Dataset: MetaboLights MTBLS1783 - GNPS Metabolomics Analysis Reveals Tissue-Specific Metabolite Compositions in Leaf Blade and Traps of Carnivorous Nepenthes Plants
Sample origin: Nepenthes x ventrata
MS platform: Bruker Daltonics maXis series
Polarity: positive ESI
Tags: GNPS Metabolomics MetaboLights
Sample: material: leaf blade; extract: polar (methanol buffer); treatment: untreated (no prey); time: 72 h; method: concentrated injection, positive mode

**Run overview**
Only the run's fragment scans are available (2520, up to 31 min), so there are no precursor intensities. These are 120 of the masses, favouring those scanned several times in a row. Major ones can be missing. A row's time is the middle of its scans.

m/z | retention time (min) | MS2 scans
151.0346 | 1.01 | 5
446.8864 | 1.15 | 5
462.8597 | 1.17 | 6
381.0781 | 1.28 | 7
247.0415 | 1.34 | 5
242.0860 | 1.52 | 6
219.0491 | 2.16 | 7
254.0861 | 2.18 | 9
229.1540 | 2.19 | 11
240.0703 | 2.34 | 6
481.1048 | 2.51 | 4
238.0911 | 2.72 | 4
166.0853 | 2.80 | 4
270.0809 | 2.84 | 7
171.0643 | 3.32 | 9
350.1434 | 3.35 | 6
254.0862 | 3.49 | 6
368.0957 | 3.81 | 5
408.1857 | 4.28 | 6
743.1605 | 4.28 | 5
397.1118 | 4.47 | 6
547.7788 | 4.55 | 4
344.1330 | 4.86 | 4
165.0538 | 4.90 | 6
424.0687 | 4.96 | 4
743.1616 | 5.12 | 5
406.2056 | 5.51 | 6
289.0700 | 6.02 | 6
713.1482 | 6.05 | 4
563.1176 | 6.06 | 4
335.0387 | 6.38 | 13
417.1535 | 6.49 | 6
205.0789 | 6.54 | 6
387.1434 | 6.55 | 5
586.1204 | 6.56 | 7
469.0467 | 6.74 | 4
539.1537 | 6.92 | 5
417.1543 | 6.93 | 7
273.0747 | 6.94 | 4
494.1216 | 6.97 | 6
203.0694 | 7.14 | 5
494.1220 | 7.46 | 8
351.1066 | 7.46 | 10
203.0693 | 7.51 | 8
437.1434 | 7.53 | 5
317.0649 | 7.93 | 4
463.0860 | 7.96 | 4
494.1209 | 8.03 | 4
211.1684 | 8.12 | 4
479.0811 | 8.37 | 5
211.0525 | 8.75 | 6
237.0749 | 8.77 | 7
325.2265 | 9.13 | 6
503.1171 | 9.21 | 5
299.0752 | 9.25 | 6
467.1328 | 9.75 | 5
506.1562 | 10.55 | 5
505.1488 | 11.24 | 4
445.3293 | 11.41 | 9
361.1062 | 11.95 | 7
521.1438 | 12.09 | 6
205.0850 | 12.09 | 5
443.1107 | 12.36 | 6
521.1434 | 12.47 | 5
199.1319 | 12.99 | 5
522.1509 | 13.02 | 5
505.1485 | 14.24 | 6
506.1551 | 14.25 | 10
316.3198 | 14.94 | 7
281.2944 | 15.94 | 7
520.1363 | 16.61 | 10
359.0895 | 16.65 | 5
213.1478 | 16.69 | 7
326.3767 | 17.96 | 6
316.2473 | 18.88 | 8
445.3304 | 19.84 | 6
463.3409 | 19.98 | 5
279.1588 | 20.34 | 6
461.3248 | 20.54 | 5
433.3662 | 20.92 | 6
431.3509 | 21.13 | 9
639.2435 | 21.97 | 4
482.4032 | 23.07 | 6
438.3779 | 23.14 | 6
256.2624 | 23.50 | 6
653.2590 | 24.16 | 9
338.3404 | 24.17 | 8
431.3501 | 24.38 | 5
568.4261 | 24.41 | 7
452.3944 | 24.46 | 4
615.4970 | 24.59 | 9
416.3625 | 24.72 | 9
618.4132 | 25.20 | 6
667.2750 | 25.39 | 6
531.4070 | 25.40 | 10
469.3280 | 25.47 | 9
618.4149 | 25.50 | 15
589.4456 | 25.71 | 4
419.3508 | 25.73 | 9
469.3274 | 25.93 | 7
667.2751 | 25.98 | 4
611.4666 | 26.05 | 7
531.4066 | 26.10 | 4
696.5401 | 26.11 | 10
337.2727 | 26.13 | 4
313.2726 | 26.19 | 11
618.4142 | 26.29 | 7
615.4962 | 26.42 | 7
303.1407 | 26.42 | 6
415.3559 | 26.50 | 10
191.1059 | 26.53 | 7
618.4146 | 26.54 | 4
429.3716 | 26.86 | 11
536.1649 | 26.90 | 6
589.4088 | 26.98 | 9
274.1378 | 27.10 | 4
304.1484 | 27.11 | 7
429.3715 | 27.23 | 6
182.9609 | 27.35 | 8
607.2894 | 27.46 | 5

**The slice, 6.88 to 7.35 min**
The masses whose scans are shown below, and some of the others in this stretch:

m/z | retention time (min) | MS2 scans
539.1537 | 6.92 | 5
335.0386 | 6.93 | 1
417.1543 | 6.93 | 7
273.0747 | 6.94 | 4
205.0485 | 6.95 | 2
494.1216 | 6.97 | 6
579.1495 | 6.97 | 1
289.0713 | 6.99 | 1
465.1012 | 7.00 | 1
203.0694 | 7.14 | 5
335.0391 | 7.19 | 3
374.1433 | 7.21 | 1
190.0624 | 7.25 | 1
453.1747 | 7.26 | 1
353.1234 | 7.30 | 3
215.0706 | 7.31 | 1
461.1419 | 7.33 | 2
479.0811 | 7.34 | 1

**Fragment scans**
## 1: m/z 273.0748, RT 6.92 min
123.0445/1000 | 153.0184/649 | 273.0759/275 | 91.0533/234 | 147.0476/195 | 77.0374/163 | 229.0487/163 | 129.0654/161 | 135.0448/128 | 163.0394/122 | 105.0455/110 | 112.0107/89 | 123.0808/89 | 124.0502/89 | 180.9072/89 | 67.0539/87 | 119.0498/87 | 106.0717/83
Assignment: C15H13O5+; most likely C15H12O5 as [M+H]+. No structure assigned. (p = 0.84).
Peaks: 67.0539 C5H7+; 77.0374 C6H5+ (loss of C9H8O5); 91.0533 C7H7+ (loss of C8H6O5); 119.0498 C8H7O+ (loss of C7H6O4); 123.0445 C7H7O2+ (loss of C8H6O3); 135.0448 C8H7O2+ (loss of C7H6O3); 153.0184 C7H5O4+ (loss of C8H8O); 163.0394 C9H7O3+ (loss of C6H6O2); 229.0487 C13H9O4+ (loss of C2H4O); 273.0759 C15H13O5+ (precursor)
Possible structures (probability): Naringenin chalcone, O=C(C=Cc1ccc(O)cc1)c1c(O)cc(O)cc1O as [M+H]+: 0.10; epicatechin, Oc1cc(O)c2c(c1)OC(c1ccc(O)c(O)c1)C(O)C2 as [M+H-H2O]+: 0.04; something else: 0.86

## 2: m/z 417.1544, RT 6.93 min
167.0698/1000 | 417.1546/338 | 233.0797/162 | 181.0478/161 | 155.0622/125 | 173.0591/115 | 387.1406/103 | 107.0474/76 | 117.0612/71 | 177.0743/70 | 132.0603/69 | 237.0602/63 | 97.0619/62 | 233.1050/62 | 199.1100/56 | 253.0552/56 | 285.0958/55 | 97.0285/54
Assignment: C22H25O8+; most likely C22H24O8 as [M+H]+. No structure assigned. A better scan would help confirm this. (p = 0.71).
Peaks: 97.0285 C5H5O2+; 167.0698 C9H11O3+; 173.0591 C11H9O2+; 177.0743 C7H13O5+; 181.0478 C9H9O4+; 199.1100 C14H15O+; 233.0797 C13H13O4+ (loss of C9H12O4); 237.0602 C8H13O8+ (loss of C14H12); 285.0958 C13H17O7+ (loss of C9H8O); 387.1406 C21H23O7+ (loss of CH2O); 417.1546 C22H25O8+ (precursor)

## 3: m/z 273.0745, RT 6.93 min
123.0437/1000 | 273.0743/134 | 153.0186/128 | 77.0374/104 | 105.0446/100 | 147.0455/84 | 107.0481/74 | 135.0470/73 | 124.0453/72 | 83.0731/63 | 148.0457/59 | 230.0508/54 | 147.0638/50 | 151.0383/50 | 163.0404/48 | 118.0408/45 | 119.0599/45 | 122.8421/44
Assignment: C15H13O5+; most likely C15H12O5 as [M+H]+. No structure assigned. A better scan would help confirm this. (p = 0.79).
Peaks: 77.0374 C6H5+ (loss of C9H8O5); 107.0481 C7H7O+ (loss of C8H6O4); 123.0437 C7H7O2+ (loss of C8H6O3); 151.0383 C8H7O3+ (loss of C7H6O2); 153.0186 C7H5O4+ (loss of C8H8O); 273.0743 C15H13O5+ (precursor)
Possible structures (probability): Naringenin chalcone, O=C(C=Cc1ccc(O)cc1)c1c(O)cc(O)cc1O as [M+H]+: 0.09; epicatechin, Oc1cc(O)c2c(c1)OC(c1ccc(O)c(O)c1)C(O)C2 as [M+H-H2O]+: 0.03; something else: 0.88

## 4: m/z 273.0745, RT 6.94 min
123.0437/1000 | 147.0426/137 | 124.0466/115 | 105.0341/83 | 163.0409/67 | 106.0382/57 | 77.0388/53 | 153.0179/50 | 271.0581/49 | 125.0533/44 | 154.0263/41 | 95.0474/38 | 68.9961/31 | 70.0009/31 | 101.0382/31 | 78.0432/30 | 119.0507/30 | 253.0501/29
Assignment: C15H13O5+; most likely C15H12O5 as [M+H]+. No structure assigned. (p = 0.76).
Peaks: 77.0388 C6H5+ (loss of C9H8O5); 105.0341 C7H5O+ (loss of C8H8O4); 123.0437 C7H7O2+ (loss of C8H6O3); 147.0426 C9H7O2+ (loss of C6H6O3); 153.0179 C7H5O4+ (loss of C8H8O)

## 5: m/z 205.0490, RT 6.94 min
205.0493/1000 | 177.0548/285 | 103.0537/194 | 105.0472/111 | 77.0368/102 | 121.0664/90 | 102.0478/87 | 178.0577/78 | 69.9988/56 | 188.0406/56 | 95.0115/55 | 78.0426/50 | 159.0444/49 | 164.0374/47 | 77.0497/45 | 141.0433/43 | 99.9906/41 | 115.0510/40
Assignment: C11H9O4+; most likely C11H8O4 as [M+H]+. No structure assigned.

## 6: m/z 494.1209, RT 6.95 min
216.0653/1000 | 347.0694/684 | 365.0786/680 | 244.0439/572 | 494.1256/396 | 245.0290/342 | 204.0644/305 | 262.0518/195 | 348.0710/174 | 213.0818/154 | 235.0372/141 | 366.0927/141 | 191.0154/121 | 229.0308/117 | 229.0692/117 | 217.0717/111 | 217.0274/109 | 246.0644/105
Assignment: Tentative composition C21H24N3O9S+. (p = 0.55).
Peaks: 204.0644 C11H10NO3+; 213.0818 C10H15NO2S+•; 217.0717 C9H13O6+; 245.0290 C9H9O8+; 262.0518 C13H12NO3S+; 347.0694 C16H15N2O5S+ (loss of C5H9NO4); 365.0786 C16H17N2O6S+ (loss of C5H7NO3); 494.1256 C21H24N3O9S+ (precursor)
Possible structures for C21H23N3O9S [M+H]+ (probability): CC1=C(SCC(NC(=O)CCC(N)C(=O)O)C(=O)NCC(=O)O)C(=O)c2c(O)cccc2C1=O: 0.11; something else: 0.89

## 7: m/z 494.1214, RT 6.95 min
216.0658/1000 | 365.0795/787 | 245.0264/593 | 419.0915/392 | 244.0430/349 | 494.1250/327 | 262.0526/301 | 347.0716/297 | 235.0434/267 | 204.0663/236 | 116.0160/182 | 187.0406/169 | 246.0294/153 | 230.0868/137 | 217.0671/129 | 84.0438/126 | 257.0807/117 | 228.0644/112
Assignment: C21H24N3O9S+; most likely C21H23N3O9S as [M+H]+. No structure assigned. (p = 0.75). Class: Carboxylic acids and derivatives.
Peaks: 84.0438 C4H6NO+; 116.0160 C4H6NOS+; 204.0663 C11H10NO3+; 230.0868 C6H16NO8+; 245.0264 C13H9O3S+; 262.0526 C13H12NO3S+; 365.0795 C16H17N2O6S+ (loss of C5H7NO3); 419.0915 C19H19N2O7S+ (loss of C2H5NO2); 494.1250 C21H24N3O9S+ (precursor)
Possible structures for C21H23N3O9S [M+H]+ (probability): CC1=C(SCC(NC(=O)CCC(N)C(=O)O)C(=O)NCC(=O)O)C(=O)c2c(O)cccc2C1=O: 0.50; something else: 0.50

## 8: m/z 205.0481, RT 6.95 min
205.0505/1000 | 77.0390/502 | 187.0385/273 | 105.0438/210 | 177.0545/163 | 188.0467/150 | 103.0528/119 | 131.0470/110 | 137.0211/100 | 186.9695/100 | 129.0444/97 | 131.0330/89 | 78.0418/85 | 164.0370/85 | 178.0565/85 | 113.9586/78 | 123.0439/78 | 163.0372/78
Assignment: Ion formula C11H9O4+; adduct and structure open.

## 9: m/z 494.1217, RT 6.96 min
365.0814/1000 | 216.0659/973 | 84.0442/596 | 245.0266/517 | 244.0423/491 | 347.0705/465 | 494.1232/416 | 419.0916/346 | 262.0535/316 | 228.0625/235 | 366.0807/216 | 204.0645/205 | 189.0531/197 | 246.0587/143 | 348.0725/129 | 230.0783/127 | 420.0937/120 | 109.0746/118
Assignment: Tentative composition C21H24N3O9S+. (p = 0.55).
Peaks: 84.0442 C4H6NO+; 109.0746 C6H9N2+; 189.0531 C11H9O3+; 204.0645 C11H10NO3+; 347.0705 C16H15N2O5S+ (loss of C5H9NO4); 419.0916 C19H19N2O7S+ (loss of C2H5NO2); 494.1232 C21H24N3O9S+ (precursor)
Possible structures for C21H23N3O9S [M+H]+ (probability): CC1=C(SCC(NC(=O)CCC(N)C(=O)O)C(=O)NCC(=O)O)C(=O)c2c(O)cccc2C1=O: 0.12; something else: 0.88

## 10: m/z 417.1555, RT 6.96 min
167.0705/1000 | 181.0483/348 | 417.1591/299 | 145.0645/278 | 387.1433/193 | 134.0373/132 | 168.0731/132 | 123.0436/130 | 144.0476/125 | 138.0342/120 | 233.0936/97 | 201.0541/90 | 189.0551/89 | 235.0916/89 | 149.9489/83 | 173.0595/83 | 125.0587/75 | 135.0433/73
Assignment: C22H25O8+; most likely C22H24O8 as [M+H]+. No structure assigned. A better scan would help confirm this. (p = 0.71).
Peaks: 123.0436 C7H7O2+; 125.0587 C7H9O2+; 135.0433 C8H7O2+; 145.0645 C10H9O+; 167.0705 C9H11O3+; 173.0595 C11H9O2+; 181.0483 C9H9O4+; 189.0551 C11H9O3+; 201.0541 C12H9O3+; 233.0936 C17H13O+ (loss of C5H12O7); 387.1433 C21H23O7+ (loss of CH2O)

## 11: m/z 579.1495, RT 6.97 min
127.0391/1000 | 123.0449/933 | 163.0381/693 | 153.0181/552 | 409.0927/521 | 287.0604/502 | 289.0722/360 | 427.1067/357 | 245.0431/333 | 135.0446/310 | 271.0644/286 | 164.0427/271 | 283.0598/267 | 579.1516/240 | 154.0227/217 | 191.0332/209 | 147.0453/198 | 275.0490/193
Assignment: Tentative composition C30H27O12+. (p = 0.81).
Peaks: 123.0449 C7H7O2+; 127.0391 C6H7O3+; 135.0446 C8H7O2+; 153.0181 C7H5O4+; 163.0381 C9H7O3+; 191.0332 C10H7O4+; 245.0431 C13H9O5+; 271.0644 C8H15O10+; 283.0598 C16H11O5+; 287.0604 C8H15O11+; 409.0927 C22H17O8+ (loss of C8H10O4); 579.1516 C30H27O12+ (precursor)
Possible structures for C30H26O12 [M+H]+ (probability): Oc1ccc(C2Oc3c(c(O)cc(O)c3-c3c(O)cc(O)c4c3OC(c3ccc(O)c(O)c3)C(O)C4)CC2O)cc1O: 0.07; Oc1ccc(C2Oc3cc(O)c(-c4c(O)cc(O)c5c4OC(c4ccc(O)c(O)c4)C(O)C5)c(O)c3CC2O)cc1O: 0.03; something else: 0.90

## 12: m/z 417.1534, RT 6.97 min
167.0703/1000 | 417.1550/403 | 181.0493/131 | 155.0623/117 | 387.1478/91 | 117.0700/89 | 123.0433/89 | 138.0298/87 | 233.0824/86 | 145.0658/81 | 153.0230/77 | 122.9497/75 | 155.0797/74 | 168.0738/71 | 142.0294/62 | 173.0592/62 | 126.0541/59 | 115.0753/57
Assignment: Tentative composition C22H25O8+. (p = 0.58).
Peaks: 115.0753 C6H11O2+; 117.0700 C9H9+; 123.0433 C7H7O2+; 167.0703 C9H11O3+; 173.0592 C11H9O2+; 181.0493 C9H9O4+; 417.1550 C22H25O8+ (precursor)

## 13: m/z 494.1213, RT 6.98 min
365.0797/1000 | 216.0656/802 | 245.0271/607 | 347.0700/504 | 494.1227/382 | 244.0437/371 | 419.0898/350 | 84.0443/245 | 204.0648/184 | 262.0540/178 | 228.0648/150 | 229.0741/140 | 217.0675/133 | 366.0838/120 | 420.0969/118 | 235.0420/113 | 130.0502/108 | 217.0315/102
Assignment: C21H24N3O9S+; most likely C21H23N3O9S as [M+H]+. No structure assigned. (p = 0.79).
Peaks: 84.0443 C4H6NO+; 130.0502 C5H8NO3+; 204.0648 C11H10NO3+; 217.0315 C12H9O2S+; 235.0420 C12H11O3S+; 347.0700 C16H15N2O5S+ (loss of C5H9NO4); 365.0797 C16H17N2O6S+ (loss of C5H7NO3); 419.0898 C19H19N2O7S+ (loss of C2H5NO2); 420.0969 C19H20N2O7S+•; 494.1227 C21H24N3O9S+ (precursor)
Possible structures for C21H23N3O9S [M+H]+ (probability): CC1=C(SCC(NC(=O)CCC(N)C(=O)O)C(=O)NCC(=O)O)C(=O)c2c(O)cccc2C1=O: 0.50; something else: 0.50

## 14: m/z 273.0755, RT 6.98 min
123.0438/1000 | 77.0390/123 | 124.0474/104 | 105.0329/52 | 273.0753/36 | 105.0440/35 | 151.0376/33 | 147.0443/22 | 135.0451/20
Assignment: C15H13O5+; most likely C15H12O5 as [M+H]+. No structure assigned. (p = 0.80).
Peaks: 77.0390 C6H5+ (loss of C9H8O5); 105.0329 C7H5O+ (loss of C8H8O4); 123.0438 C7H7O2+ (loss of C8H6O3); 273.0753 C15H13O5+ (precursor)

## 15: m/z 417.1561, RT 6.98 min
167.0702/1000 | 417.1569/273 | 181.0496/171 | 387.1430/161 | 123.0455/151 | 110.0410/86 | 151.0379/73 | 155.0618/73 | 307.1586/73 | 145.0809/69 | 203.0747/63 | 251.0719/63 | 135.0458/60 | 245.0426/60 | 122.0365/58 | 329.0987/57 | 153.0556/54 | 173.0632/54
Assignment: C22H25O8+; most likely C22H24O8 as [M+H]+. No structure assigned. A better scan would help confirm this. (p = 0.72).
Peaks: 151.0379 C8H7O3+; 167.0702 C9H11O3+; 181.0496 C9H9O4+; 245.0426 C13H9O5+ (loss of C9H16O3); 329.0987 C18H17O6+ (loss of C4H8O2); 387.1430 C21H23O7+ (loss of CH2O); 417.1569 C22H25O8+ (precursor)

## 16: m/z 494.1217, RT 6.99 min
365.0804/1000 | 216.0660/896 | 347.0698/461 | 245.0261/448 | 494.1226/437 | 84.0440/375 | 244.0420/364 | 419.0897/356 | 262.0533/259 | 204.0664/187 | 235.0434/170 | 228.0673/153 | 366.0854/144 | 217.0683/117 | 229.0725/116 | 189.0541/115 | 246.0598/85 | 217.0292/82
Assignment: Tentative composition C21H24N3O9S+. (p = 0.55).
Peaks: 84.0440 C4H6NO+; 189.0541 C11H9O3+; 204.0664 C11H10NO3+; 228.0673 C10H14NO3S+; 229.0725 C7H17O6S+; 245.0261 C13H9O3S+; 246.0598 C9H12NO7+; 347.0698 C16H15N2O5S+ (loss of C5H9NO4); 365.0804 C16H17N2O6S+ (loss of C5H7NO3); 419.0897 C19H19N2O7S+ (loss of C2H5NO2); 494.1226 C21H24N3O9S+ (precursor)
Possible structures for C21H23N3O9S [M+H]+ (probability): CC1=C(SCC(NC(=O)CCC(N)C(=O)O)C(=O)NCC(=O)O)C(=O)c2c(O)cccc2C1=O: 0.13; something else: 0.87

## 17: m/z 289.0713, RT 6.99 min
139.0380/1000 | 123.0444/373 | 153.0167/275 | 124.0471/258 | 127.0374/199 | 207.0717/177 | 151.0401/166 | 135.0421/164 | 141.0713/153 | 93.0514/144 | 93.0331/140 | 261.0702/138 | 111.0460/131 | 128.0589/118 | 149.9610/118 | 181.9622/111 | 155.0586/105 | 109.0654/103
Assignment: Ion formula C15H13O6+; adduct and structure open. A better scan would help confirm this. (p = 0.96).
Peaks: 93.0331 C6H5O+ (loss of C9H8O5); 109.0654 C7H9O+ (loss of C8H4O5); 123.0444 C7H7O2+ (loss of C8H6O4); 127.0374 C6H7O3+ (loss of C9H6O3); 139.0380 C7H7O3+ (loss of C8H6O3); 153.0167 C7H5O4+ (loss of C8H8O2)

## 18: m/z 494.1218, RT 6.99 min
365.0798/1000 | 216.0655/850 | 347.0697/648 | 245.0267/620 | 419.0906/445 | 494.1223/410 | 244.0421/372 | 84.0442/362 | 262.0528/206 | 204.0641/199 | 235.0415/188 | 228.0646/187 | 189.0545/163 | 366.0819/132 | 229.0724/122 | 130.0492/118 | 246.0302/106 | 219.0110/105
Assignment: C21H24N3O9S+; most likely C21H23N3O9S as [M+H]+. No structure assigned. (p = 0.79).
Peaks: 84.0442 C4H6NO+; 130.0492 C5H8NO3+; 189.0545 C11H9O3+; 204.0641 C11H10NO3+; 219.0110 C11H7O3S+; 229.0724 C7H17O6S+; 235.0415 C12H11O3S+; 262.0528 C13H12NO3S+; 347.0697 C16H15N2O5S+ (loss of C5H9NO4); 365.0798 C16H17N2O6S+ (loss of C5H7NO3); 419.0906 C19H19N2O7S+ (loss of C2H5NO2); 494.1223 C21H24N3O9S+ (precursor)
Possible structures for C21H23N3O9S [M+H]+ (probability): CC1=C(SCC(NC(=O)CCC(N)C(=O)O)C(=O)NCC(=O)O)C(=O)c2c(O)cccc2C1=O: 0.50; something else: 0.50

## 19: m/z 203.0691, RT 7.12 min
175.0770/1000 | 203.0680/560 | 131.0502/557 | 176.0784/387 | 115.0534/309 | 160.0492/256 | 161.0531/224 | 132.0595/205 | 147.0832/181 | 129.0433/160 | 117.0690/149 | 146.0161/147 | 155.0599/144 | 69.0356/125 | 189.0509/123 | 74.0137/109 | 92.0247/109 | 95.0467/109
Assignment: Tentative composition C12H11O3+. The call may need more than this one scan.

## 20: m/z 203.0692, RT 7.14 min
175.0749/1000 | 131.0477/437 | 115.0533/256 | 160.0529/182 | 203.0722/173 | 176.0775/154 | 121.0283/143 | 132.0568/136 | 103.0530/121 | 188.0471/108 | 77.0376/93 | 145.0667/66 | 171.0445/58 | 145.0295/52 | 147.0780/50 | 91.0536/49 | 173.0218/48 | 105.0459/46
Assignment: Level 3: related to the [M+H-H2O]+ ion of 3,4-Dimethoxycinnamic acid, COc1ccc(C=CC(=O)O)cc1OC, with +C (+12.0000 Da). Ion formula C12H11O3+. The scaffold is a hypothesis.
Peaks: 91.0536 C7H7+ (loss of C5H4O3); 103.0530 C8H7+ (loss of C4H4O3); 115.0533 C9H7+ (loss of C3H4O3); 131.0477 C9H7O+ (loss of C3H4O2); 132.0568 C9H8O+•; 175.0749 C11H11O2+ (loss of CO); 188.0471 C11H8O3+•

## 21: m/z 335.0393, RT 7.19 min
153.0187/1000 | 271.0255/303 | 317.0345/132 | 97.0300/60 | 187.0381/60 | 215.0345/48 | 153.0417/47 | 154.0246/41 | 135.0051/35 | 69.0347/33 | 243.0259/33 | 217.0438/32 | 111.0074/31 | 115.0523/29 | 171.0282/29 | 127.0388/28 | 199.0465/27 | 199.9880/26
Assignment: C15H11O9+; most likely C15H10O9 as [M+H]+. No structure assigned. A better scan would help confirm this. (p = 0.70).
Peaks: 153.0187 C7H5O4+ (loss of C8H6O5); 187.0381 C11H7O3+ (loss of C4H4O6); 215.0345 C12H7O4+ (loss of C3H4O5)

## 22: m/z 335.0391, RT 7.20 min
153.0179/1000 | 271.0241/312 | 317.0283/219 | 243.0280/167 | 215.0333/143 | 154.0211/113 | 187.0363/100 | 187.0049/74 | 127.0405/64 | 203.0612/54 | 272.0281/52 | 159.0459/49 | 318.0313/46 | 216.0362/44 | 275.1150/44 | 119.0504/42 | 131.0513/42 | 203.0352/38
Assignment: C15H11O9+; most likely C15H10O9 as [M+H]+. No structure assigned. A better scan would help confirm this. (p = 0.70).
Peaks: 153.0179 C7H5O4+ (loss of C8H6O5); 215.0333 C12H7O4+ (loss of C3H4O5); 243.0280 C13H7O5+ (loss of C2H4O4); 317.0283 C15H9O8+ (loss of H2O)

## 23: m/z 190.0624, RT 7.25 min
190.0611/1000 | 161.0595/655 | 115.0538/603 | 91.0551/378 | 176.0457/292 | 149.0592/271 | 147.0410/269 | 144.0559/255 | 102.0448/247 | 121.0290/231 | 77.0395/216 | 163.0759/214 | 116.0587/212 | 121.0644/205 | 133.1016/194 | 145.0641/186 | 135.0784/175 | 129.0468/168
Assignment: Fragments with one fitting formula: 115.0538 C9H7+, 91.0551 C7H7+, 77.0395 C6H5+. Commonly read as 91.0551 (benzyl or tropylium), though other structures fit. Tentative formulas, best first: C7H13NO3P+, score 0.17.

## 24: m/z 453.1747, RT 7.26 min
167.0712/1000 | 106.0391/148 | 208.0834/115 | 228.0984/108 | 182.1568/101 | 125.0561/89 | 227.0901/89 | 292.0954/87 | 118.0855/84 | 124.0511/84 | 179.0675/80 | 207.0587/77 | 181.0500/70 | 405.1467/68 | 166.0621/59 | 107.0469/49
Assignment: Tentative composition C22H29O10+. A better scan would help confirm this.

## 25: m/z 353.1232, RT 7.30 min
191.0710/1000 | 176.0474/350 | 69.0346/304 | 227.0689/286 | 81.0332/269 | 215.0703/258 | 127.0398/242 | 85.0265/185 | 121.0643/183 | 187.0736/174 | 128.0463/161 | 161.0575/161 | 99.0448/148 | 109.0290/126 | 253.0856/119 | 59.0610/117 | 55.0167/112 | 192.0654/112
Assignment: Ion formula C17H21O8+; adduct and structure open. A better scan would help confirm this. (p = 0.94).
Peaks: 55.0167 C3H3O+; 81.0332 C5H5O+; 99.0448 C5H7O2+; 109.0290 C6H5O2+; 121.0643 C8H9O+; 127.0398 C6H7O3+; 176.0474 C10H8O3+•; 187.0736 C12H11O2+ (loss of C5H10O6); 191.0710 C11H11O3+ (loss of C6H10O5); 215.0703 C13H11O3+ (loss of C4H10O5); 227.0689 C14H11O3+; 253.0856 C16H13O3+

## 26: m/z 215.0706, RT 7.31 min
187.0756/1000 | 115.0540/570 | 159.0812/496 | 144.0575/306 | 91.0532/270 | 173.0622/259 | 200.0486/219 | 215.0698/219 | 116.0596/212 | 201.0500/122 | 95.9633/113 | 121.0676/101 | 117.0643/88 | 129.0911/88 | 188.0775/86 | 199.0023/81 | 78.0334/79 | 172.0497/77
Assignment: Ion formula C13H11O3+; adduct and structure open. A better scan would help confirm this. (p = 0.96).
Peaks: 91.0532 C7H7+ (loss of C6H4O3); 115.0540 C9H7+ (loss of C4H4O3); 144.0575 C10H8O+•; 159.0812 C11H11O+ (loss of C2O2); 187.0756 C12H11O2+ (loss of CO); 215.0698 C13H11O3+ (precursor)
Possible structures for C13H10O3 [M+H]+ (probability): 4,5'-Dimethylangelicin, Cc1cc2c(ccc3c(C)cc(=O)oc32)o1: 0.08; anhydrobarakol, Cc1cc2cc(=O)cc3oc(C)cc(o1)c23: 0.05; something else: 0.87

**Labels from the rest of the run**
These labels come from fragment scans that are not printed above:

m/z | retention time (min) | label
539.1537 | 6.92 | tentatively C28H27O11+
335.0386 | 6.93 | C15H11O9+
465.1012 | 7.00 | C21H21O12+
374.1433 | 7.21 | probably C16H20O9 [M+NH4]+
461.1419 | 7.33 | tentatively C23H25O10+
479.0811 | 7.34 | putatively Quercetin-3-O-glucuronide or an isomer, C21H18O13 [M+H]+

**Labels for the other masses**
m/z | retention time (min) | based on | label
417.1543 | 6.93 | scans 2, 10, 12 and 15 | probably C22H24O8 [M+H]+
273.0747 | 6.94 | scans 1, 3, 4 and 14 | probably C15H12O5 [M+H]+
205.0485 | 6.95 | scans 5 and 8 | probably C11H8O4 [M+H]+
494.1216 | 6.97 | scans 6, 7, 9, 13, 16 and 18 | probably C21H23N3O9S [M+H]+
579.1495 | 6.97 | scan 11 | tentatively C30H27O12+
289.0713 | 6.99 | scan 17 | probably C15H13O6+
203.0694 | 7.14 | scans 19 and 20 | tentatively C12H11O3+
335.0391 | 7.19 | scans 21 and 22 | probably C15H10O9 [M+H]+
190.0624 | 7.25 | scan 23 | unknown
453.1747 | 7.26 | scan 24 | tentatively C22H29O10+
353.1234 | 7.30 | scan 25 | probably C17H21O8+
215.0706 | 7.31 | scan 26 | probably C13H11O3+